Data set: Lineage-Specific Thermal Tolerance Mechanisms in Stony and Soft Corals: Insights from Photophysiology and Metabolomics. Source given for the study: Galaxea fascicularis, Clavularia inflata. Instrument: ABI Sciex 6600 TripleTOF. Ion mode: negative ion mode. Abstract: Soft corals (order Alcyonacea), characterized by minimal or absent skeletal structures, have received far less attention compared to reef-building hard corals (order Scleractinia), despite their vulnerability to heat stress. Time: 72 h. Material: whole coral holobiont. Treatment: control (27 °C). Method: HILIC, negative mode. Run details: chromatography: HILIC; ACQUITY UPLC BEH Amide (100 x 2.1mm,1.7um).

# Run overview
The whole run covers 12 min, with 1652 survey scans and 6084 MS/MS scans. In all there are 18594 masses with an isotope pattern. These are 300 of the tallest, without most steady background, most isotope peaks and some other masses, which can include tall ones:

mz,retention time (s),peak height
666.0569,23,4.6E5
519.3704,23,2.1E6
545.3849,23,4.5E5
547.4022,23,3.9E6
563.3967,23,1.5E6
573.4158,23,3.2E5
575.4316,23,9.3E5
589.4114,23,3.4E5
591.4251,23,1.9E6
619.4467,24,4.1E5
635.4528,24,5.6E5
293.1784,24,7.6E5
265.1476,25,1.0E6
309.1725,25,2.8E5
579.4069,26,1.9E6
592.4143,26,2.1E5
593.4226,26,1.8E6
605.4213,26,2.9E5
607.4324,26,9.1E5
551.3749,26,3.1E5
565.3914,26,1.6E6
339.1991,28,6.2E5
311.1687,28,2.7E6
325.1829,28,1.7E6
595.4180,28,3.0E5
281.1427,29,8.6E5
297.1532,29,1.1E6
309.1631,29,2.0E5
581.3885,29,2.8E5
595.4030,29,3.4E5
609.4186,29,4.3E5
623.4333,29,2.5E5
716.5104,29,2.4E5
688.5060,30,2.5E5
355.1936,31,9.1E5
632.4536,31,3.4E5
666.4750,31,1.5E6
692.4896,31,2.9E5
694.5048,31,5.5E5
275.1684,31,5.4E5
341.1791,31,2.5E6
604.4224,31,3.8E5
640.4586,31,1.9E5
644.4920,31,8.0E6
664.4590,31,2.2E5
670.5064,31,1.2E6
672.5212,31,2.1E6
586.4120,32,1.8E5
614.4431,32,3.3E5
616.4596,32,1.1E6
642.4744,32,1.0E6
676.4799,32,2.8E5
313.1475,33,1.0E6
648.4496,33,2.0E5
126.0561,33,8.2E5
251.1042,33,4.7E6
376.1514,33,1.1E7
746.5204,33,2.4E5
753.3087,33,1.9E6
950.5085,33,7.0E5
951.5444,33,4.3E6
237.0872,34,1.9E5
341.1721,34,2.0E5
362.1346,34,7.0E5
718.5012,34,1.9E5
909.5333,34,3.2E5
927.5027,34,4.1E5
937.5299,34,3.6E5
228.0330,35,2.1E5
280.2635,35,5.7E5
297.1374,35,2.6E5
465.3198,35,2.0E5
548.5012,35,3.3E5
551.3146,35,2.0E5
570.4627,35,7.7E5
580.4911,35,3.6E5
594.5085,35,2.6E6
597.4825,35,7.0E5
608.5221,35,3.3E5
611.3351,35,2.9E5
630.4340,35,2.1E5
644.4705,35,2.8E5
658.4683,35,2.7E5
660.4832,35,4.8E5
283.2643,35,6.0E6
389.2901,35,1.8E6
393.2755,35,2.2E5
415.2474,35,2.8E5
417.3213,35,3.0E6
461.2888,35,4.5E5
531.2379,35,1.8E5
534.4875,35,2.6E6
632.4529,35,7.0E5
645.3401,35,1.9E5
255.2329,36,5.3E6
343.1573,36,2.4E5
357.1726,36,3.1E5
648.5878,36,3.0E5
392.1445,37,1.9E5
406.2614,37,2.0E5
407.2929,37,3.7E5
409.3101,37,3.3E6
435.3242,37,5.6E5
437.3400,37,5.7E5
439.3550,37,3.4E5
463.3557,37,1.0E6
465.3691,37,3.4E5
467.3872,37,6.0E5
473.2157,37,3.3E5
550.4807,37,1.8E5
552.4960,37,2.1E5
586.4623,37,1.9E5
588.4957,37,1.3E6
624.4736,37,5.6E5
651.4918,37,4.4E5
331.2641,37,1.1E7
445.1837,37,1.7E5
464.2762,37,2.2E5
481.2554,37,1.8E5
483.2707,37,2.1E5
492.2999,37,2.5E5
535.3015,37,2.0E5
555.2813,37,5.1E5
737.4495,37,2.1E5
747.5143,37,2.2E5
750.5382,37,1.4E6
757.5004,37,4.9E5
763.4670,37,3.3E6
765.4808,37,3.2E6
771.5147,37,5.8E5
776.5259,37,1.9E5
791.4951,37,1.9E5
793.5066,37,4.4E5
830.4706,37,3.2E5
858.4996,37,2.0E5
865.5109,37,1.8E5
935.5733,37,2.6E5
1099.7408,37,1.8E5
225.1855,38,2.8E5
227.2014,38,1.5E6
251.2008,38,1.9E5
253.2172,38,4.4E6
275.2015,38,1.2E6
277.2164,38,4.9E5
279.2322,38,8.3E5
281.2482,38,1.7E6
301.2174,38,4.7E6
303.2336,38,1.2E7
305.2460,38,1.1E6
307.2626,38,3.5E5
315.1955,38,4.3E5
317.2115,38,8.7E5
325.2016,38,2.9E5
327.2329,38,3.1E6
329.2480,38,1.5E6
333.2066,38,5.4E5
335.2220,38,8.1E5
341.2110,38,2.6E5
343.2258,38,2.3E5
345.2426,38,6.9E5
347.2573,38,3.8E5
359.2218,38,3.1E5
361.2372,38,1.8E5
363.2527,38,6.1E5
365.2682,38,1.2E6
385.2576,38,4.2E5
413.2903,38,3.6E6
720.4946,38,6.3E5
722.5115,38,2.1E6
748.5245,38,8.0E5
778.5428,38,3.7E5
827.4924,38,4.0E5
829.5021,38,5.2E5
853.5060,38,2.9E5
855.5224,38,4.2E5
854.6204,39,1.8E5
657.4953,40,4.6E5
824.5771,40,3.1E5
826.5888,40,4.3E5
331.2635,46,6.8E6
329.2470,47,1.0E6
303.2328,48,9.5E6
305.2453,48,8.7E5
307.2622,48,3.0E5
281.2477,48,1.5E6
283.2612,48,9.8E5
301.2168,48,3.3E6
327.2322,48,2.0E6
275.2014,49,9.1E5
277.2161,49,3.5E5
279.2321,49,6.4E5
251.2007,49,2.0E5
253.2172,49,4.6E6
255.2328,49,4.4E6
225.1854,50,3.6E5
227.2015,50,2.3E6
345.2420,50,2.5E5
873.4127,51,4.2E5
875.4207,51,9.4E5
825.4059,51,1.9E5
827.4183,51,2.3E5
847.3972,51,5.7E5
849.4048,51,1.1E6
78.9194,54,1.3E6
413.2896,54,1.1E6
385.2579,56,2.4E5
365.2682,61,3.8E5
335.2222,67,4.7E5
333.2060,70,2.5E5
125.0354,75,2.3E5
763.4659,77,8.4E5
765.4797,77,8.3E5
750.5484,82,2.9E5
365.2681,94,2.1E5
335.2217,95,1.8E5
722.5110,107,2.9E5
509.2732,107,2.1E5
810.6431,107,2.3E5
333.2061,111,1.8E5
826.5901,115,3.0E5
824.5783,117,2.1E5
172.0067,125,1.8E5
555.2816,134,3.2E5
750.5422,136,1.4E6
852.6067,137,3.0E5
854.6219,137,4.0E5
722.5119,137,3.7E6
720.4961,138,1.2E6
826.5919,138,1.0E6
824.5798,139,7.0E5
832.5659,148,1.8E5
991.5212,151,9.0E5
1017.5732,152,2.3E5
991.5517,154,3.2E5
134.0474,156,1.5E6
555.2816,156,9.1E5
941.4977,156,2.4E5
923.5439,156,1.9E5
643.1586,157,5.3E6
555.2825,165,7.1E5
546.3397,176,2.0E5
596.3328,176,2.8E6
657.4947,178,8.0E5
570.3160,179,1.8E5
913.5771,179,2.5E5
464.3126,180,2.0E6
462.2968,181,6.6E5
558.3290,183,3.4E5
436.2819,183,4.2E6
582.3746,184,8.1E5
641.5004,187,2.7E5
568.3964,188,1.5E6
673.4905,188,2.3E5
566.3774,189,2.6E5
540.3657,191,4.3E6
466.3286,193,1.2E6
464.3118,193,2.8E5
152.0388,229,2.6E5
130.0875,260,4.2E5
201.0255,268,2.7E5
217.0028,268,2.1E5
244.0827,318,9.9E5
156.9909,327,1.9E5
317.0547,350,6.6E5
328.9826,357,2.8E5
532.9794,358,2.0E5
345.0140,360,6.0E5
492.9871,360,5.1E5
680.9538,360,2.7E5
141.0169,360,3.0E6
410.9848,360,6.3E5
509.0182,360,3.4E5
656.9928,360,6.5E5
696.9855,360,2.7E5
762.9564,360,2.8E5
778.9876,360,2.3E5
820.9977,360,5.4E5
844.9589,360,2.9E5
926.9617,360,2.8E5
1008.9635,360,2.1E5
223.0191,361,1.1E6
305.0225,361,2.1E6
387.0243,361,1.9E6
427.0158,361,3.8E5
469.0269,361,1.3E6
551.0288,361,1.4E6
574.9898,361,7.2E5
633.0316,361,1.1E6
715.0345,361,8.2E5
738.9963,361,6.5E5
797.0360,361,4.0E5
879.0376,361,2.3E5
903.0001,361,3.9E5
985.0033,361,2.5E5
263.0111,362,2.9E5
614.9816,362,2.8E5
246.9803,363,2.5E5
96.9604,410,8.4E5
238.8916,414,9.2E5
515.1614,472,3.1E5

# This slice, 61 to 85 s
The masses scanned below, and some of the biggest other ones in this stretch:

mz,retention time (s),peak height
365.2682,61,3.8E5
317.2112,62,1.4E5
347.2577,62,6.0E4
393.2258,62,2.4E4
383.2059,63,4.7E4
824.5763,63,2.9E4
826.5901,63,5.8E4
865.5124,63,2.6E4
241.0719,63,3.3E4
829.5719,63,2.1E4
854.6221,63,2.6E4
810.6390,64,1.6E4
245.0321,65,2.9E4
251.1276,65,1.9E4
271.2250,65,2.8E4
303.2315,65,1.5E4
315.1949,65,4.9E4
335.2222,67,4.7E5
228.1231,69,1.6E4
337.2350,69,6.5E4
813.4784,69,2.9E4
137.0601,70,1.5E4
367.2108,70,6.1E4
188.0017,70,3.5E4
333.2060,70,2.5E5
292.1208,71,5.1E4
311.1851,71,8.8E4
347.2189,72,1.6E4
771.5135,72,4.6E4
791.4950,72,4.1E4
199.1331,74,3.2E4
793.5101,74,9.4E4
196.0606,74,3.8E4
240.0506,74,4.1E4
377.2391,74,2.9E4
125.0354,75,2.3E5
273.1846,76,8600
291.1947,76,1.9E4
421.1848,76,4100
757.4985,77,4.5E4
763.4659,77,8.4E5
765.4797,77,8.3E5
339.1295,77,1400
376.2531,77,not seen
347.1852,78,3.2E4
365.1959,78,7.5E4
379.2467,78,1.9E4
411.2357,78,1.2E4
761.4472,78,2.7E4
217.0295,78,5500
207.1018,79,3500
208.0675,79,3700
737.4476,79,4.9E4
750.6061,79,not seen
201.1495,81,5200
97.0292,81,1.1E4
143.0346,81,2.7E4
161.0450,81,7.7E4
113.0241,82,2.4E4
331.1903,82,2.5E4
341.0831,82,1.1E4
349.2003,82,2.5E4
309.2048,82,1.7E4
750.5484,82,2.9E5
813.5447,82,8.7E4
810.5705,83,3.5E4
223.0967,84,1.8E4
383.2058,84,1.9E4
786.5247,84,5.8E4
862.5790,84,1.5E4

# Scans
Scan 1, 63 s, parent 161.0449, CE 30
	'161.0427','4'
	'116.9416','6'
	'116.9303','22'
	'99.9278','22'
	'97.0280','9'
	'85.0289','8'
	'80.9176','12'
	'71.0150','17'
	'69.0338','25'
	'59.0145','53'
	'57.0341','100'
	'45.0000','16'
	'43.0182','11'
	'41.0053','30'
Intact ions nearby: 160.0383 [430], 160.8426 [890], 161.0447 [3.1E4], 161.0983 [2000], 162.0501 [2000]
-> Ion formula C6H9O5-; adduct and structure open. This ion alone may not settle the call.
Peak assignments:
m/z 43.0182 C2H3O-
m/z 57.0341 C3H5O-
m/z 59.0145 C2H3O2-
m/z 69.0338 C4H5O- (C2H4O4 lost)
m/z 85.0289 C4H5O2- (C2H4O3 lost)

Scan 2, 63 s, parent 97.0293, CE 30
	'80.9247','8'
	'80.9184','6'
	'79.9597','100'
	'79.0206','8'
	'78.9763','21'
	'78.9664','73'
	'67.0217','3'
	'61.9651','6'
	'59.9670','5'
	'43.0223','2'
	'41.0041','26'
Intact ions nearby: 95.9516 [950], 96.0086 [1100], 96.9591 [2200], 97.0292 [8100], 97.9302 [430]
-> Best ion formula, uncertain: C5H5O2-. May be an in-source fragment. Much of the strong signal is not assigned to this ion.

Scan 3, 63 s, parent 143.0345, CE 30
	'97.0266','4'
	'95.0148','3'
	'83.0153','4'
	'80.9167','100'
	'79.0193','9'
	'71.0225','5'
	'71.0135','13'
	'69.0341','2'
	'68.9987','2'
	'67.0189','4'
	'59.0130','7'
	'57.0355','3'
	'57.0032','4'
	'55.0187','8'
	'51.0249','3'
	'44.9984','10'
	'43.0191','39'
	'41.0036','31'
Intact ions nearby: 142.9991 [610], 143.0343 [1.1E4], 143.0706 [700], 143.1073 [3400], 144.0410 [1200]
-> Ion formula C6H7O4-; adduct and structure open. Much of the strong signal is not assigned to this ion.

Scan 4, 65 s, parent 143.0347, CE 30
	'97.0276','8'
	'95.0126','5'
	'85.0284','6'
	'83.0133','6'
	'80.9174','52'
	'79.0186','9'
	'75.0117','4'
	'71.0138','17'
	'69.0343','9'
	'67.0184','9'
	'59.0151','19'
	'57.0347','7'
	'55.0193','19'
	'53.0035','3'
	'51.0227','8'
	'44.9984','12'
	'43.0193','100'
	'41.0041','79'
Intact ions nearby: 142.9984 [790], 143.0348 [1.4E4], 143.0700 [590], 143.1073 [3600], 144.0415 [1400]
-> Ion formula C6H7O4-; adduct and structure open.
Peak assignments:
m/z 41.0041 C2HO-
m/z 43.0193 C2H3O-
m/z 44.9984 CHO2- (C5H6O2 lost)
m/z 55.0193 C3H3O- (C3H4O3 lost)
m/z 57.0347 C3H5O- (C3H2O3 lost)
m/z 67.0184 C4H3O- (C2H4O3 lost)
m/z 69.0343 C4H5O- (C2H2O3 lost)
m/z 71.0138 C3H3O2- (C3H4O2 lost)
m/z 79.0186 C5H3O- (CH2O2 + H2O lost)
m/z 83.0133 C4H3O2- (C2H4O2 lost)
m/z 85.0284 C4H5O2- (C2H2O2 lost)
m/z 95.0126 C5H3O2- (CH4O2 lost)

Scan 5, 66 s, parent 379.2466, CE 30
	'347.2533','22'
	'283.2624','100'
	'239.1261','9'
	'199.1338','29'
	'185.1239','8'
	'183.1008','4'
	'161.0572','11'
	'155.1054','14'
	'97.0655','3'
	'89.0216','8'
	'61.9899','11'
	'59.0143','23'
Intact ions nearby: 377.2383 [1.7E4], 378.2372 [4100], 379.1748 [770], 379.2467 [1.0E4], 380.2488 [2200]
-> Best ion formula, uncertain: C22H35O5-. A better scan would help confirm this.

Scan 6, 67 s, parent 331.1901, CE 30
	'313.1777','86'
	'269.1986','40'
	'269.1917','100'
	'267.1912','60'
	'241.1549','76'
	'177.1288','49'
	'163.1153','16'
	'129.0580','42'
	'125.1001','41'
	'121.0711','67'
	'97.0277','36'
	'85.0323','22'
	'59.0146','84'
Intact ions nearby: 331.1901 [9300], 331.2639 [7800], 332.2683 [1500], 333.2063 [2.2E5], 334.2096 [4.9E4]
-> Best ion formula, uncertain: C20H27O4-.

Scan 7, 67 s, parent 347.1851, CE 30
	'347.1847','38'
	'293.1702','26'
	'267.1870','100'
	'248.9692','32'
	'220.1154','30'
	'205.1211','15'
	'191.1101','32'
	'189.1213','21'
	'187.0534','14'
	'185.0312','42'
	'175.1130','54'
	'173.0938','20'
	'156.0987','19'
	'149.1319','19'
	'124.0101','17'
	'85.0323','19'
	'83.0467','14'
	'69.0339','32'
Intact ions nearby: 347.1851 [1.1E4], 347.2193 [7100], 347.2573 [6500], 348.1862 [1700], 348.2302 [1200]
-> Best ion formula, uncertain: C20H27O5-. Much of the strong signal is not assigned to this ion. The spectrum may be mixed.

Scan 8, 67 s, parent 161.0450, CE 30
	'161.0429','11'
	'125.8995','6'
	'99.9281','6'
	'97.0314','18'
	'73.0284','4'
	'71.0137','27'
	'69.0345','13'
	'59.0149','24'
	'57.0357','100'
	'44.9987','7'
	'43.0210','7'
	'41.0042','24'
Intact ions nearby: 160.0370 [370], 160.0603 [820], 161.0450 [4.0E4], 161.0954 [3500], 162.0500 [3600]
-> Likely formula C6H10O5 ([M-H]-, ion C6H9O5-).
Peak assignments:
m/z 41.0042 C2HO-
m/z 44.9987 CHO2-
m/z 57.0357 C3H5O-
m/z 59.0149 C2H3O2-
m/z 69.0345 C4H5O- (C2H4O4 lost)
m/z 71.0137 C3H3O2- (C3H6O3 lost)
m/z 73.0284 C3H5O2- (C3H4O3 lost)
Candidates for C6H10O5 [M-H]-, with the chance of each:
5,6-dihydroxy-2-oxohexanoic acid, O=C(O)C(=O)CCC(O)CO, p=7%
1,6-anhydro-b-glucose, OC1C2COC(O2)C(O)C1O, p=4%
3-hydroxy-5-(hydroxymethyl)oxolane-3-carboxylic acid, O=C(O)C1(O)COC(CO)C1, p=3%
something else, p=86%

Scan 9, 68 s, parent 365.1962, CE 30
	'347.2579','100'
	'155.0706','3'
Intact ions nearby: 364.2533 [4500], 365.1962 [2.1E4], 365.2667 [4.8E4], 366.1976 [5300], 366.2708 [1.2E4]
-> Best ion formula, uncertain: C20H29O6-. This ion alone may not settle the call. Much of the strong signal is not assigned to this ion. The spectrum may be mixed.

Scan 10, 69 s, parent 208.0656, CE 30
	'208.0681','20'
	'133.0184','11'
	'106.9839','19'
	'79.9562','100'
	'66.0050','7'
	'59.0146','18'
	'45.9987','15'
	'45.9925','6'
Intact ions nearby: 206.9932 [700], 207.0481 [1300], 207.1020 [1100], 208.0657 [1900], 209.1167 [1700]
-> Likely formula C7H15NO4S ([M-H]-, ion C7H14NO4S-). A better scan would help confirm this.
Peak assignments:
m/z 59.0146 C2H3O2-

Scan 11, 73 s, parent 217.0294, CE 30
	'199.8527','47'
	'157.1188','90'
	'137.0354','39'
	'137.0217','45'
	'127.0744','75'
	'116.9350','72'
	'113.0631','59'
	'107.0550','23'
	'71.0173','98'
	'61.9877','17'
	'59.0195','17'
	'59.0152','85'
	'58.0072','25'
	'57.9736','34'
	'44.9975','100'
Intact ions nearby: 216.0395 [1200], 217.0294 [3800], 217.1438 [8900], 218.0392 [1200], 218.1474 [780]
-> Best ion formula, uncertain: C7H9N2O4S-. A better scan would help confirm this. Much of the strong signal is not assigned to this ion. The spectrum may be mixed.

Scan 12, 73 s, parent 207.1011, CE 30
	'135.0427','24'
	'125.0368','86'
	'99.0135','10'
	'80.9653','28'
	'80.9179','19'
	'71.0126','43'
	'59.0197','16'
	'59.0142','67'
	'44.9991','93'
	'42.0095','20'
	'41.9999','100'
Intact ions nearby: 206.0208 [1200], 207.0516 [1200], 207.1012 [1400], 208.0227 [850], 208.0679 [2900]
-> Best ion formula, uncertain: C12H15O3-. A better scan would help confirm this. Much of the strong signal is not assigned to this ion. The spectrum may be mixed.

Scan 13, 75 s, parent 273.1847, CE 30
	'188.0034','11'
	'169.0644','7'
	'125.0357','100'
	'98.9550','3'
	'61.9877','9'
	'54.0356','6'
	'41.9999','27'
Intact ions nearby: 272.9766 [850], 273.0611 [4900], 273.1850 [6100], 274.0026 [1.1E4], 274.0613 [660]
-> Best ion formula, uncertain: C18H25O2-. This ion alone may not settle the call. Much of the strong signal is not assigned to this ion. The spectrum may be mixed.

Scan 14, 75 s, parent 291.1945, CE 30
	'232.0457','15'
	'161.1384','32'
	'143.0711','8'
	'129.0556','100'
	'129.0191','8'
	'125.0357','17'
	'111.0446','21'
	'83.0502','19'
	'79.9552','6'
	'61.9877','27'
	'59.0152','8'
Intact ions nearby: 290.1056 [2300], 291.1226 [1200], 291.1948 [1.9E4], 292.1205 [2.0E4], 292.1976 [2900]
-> Best ion formula, uncertain: C18H27O3-.
Peak assignments:
m/z 83.0502 C5H7O-
m/z 111.0446 C6H7O2-
m/z 129.0556 C6H9O3-
m/z 143.0711 C7H11O3-

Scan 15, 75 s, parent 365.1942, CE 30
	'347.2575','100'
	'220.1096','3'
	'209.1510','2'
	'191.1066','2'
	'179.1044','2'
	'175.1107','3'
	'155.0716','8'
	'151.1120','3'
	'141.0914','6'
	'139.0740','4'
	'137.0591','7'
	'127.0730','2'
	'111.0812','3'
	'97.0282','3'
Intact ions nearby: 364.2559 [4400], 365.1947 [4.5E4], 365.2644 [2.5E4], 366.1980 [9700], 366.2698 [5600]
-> Best ion formula, uncertain: C20H29O6-. This ion alone may not settle the call. Much of the strong signal is not assigned to this ion.

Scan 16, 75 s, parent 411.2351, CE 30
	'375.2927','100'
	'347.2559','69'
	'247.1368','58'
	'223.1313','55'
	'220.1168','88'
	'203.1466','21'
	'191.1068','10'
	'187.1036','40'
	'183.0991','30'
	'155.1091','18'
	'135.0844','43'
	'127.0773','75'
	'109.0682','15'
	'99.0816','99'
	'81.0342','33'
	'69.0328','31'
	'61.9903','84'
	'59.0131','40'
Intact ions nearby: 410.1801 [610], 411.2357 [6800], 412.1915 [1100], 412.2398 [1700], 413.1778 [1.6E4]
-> Best ion formula, uncertain: C22H35O7-. A better scan would help confirm this. Much of the strong signal is not assigned to this ion.

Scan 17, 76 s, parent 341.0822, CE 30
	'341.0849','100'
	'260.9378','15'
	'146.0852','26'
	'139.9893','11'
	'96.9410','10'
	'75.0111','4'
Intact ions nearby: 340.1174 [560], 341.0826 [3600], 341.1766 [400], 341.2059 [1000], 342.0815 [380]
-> Likely formula C11H22N2O6S2 ([M-H]-, ion C11H21N2O6S2-). Class: Carboxylic acids and derivatives. A better scan would help confirm this.
Peak assignments:
m/z 146.0852 C9H10N2-•
m/z 341.0849 precursor
Candidates for C11H22N2O6S2 [M-H]-, with the chance of each:
CC(C)(CO)C(O)C(=O)NCCC(=O)NCCS(=O)(=O)S (in silico), p=10%
something else, p=90%

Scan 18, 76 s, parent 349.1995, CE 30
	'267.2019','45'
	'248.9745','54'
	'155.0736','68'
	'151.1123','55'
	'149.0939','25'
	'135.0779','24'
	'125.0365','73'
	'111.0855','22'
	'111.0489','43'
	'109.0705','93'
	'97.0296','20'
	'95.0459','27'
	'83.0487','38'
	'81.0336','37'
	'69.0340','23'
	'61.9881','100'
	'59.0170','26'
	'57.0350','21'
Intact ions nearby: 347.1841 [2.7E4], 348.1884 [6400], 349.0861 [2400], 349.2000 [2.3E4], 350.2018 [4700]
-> Best ion formula, uncertain: C20H29O5-. Much of the strong signal is not assigned to this ion.

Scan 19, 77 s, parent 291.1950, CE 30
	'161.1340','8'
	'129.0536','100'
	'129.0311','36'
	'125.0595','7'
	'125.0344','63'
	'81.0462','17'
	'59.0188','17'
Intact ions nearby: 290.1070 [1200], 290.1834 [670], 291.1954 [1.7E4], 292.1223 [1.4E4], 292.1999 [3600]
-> Ion formula C18H27O3-; adduct and structure open. A better scan would help confirm this. Much of the strong signal is not assigned to this ion.

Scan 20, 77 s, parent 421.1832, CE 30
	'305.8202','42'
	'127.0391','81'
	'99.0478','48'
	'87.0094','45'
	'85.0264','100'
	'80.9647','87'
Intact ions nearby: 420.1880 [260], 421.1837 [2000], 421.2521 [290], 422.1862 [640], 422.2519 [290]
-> Best ion formula, uncertain: C20H28F3O6-. This ion alone may not settle the call.
Peak assignments:
m/z 85.0264 C2H4F3-
m/z 87.0094 C3H3O3-
m/z 127.0391 C6H7O3-

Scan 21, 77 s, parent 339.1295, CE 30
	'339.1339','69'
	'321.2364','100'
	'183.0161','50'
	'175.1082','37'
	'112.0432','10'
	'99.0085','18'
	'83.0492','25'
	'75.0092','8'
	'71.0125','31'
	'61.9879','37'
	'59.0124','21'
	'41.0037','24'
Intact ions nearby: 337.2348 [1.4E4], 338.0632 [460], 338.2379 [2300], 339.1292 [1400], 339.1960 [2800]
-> By mass alone: 99.0085 C4H3O3-, 75.0092 C2H3O3-, 41.0037 C2HO-. Formula: undetermined. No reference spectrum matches. The spectrum may be mixed.

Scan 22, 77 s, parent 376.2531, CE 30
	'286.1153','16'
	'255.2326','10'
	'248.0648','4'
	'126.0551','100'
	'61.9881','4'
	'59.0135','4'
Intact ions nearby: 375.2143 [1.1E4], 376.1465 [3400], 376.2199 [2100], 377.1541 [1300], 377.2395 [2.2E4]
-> Ranked ion formulas (unconfirmed): C19H38NO4S- 0.34. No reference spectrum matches.

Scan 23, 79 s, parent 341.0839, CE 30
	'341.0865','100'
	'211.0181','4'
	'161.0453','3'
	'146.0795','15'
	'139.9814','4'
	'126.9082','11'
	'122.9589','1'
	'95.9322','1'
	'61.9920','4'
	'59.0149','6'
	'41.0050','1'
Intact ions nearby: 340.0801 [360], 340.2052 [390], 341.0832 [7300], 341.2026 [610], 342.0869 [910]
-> Ion formula C11H21N2O6S2-; adduct and structure open. A better scan would help confirm this.

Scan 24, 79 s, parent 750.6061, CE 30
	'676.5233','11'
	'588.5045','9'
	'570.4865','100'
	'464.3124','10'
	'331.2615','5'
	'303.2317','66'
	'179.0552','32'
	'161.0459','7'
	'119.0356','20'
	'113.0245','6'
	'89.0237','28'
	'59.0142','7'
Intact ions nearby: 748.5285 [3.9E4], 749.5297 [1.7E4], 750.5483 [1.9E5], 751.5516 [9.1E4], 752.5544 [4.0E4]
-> By mass alone: 113.0245 C5H5O3-, 89.0237 C3H5O3-, 59.0142 C2H3O2-. Formula: undetermined. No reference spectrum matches.

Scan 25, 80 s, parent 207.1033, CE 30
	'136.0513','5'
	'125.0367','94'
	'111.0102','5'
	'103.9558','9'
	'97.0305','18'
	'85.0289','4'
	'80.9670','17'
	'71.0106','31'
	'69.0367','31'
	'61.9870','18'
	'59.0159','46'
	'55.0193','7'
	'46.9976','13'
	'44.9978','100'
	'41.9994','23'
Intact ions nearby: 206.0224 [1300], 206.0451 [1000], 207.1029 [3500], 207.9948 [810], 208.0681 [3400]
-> Best ion formula, uncertain: C12H15O3-. A better scan would help confirm this. Much of the strong signal is not assigned to this ion.

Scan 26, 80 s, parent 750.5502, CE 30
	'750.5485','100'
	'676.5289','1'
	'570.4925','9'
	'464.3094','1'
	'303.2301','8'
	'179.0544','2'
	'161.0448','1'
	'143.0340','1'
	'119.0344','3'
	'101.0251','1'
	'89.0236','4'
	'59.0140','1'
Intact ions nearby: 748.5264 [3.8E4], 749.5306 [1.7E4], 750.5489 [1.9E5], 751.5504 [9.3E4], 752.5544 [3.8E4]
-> Likely formula C43H77NO9 ([M-H]-, ion C43H76NO9-). This ion alone may not settle the call.
Peak assignments:
m/z 59.0140 C2H3O2-
m/z 89.0236 C3H5O3-
m/z 101.0251 C4H5O3-
m/z 119.0344 C4H7O4-
m/z 143.0340 C6H7O4-
m/z 161.0448 C6H9O5-
m/z 570.4925 C37H64NO3-
m/z 750.5485 precursor

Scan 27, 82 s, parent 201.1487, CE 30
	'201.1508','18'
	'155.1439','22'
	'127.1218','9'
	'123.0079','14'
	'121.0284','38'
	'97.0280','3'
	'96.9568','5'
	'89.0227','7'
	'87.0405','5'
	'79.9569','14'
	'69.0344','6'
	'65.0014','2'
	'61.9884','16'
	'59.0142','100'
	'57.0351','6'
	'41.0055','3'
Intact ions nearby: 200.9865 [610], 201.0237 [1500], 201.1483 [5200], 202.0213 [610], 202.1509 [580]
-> Ion formula C11H21O3-; adduct and structure open.
Peak assignments:
m/z 57.0351 C3H5O-
m/z 59.0142 C2H3O2-
m/z 69.0344 C4H5O-
m/z 155.1439 C10H19O- (CH2O2 lost)
m/z 201.1508 precursor

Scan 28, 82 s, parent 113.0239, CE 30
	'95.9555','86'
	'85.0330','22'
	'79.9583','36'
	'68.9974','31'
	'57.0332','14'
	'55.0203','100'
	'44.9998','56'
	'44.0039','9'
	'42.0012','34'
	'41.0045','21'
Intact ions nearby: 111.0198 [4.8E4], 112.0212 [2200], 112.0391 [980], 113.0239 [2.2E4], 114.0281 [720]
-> Ion formula C5H5O3-; adduct and structure open. A better scan would help confirm this. Much of the strong signal is not assigned to this ion.

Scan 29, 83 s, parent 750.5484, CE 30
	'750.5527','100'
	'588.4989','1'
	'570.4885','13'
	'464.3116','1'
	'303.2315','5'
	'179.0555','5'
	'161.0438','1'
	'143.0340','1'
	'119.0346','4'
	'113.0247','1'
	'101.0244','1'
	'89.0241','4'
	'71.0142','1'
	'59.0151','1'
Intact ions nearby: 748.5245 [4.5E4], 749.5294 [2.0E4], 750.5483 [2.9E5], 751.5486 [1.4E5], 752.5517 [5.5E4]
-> Best ion formula, uncertain: C43H76NO9-. This ion alone may not settle the call.
Peak assignments:
m/z 71.0142 C3H3O2-
m/z 89.0241 C3H5O3-
m/z 101.0244 C4H5O3-
m/z 113.0247 C5H5O3-
m/z 119.0346 C4H7O4-
m/z 143.0340 C6H7O4-
m/z 179.0555 C6H11O6-
m/z 303.2315 C20H31O2-
m/z 570.4885 C37H64NO3-
m/z 588.4989 C37H66NO4-
m/z 750.5527 precursor

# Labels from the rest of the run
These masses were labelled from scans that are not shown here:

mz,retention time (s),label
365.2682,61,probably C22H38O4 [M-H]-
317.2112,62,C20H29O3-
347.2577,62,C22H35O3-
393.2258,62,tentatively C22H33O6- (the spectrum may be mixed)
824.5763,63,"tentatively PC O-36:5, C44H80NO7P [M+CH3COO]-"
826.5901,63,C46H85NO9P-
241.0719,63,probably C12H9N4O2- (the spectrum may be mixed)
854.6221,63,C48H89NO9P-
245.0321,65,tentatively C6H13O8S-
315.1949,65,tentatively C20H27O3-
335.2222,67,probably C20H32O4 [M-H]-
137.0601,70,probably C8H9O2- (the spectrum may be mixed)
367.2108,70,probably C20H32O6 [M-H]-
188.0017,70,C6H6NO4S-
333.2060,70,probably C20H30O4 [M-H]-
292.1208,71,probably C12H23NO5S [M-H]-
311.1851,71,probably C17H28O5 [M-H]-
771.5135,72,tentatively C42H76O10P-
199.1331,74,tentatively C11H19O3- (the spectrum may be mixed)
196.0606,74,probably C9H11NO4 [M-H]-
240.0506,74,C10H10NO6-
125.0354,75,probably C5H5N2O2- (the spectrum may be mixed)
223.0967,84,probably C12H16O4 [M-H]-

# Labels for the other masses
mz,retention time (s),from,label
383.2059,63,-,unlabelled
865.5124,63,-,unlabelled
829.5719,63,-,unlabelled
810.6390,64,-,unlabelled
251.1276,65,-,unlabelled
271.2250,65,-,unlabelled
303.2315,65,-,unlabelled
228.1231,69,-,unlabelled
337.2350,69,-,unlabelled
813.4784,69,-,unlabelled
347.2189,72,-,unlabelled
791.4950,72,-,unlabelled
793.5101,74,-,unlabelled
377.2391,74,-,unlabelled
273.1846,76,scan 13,tentatively C18H25O2- (the spectrum may be mixed)
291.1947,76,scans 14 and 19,tentatively C18H27O3-
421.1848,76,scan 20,tentatively C20H28F3O6-
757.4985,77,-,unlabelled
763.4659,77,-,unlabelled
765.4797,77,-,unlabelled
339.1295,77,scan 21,unlabelled
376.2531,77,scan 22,unlabelled
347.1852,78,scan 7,tentatively C20H27O5- (the spectrum may be mixed)
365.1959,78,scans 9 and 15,tentatively C20H29O6- (the spectrum may be mixed)
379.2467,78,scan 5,tentatively C22H35O5-
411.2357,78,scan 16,tentatively C22H35O7- (the spectrum may be mixed)
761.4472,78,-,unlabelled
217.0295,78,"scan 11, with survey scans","probably an isotope peak of 215.0317, and not the ion that its scan alone suggests"
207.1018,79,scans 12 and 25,tentatively C12H15O3- (the spectrum may be mixed)
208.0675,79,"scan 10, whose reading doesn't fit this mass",unlabelled
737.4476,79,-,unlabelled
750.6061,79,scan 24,unlabelled
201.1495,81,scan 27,C11H21O3-
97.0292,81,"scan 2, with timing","C5H5O2-, probably an in-source fragment of the molecule that gives 349.2003 (tentatively C20H29O5-)"
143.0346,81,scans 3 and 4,probably C6H7O4- (the spectrum may be mixed)
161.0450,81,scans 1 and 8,probably C6H10O5 [M-H]-
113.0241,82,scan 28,probably C5H5O3- (the spectrum may be mixed)
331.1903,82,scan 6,tentatively C20H27O4-
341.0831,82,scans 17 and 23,probably C11H22N2O6S2 [M-H]-
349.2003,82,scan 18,tentatively C20H29O5- (the spectrum may be mixed)
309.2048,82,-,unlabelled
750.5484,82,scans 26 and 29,probably C43H77NO9 [M-H]-
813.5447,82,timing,probably [M+NO3]- of the molecule that gives 750.5484 (C43H77NO9)
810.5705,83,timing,probably [M+CH3COO]- of the molecule that gives 750.5484 (C43H77NO9)
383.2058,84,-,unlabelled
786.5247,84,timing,probably [M+Cl]- of the molecule that gives 750.5484 (C43H77NO9)
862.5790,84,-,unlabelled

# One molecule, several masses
- At 82 s, 4 masses probably come from one molecule, C43H77NO9: 750.5484 [M-H]-, 810.5705 [M+CH3COO]-, 786.5247 [M+Cl]- and 813.5447 [M+NO3]-.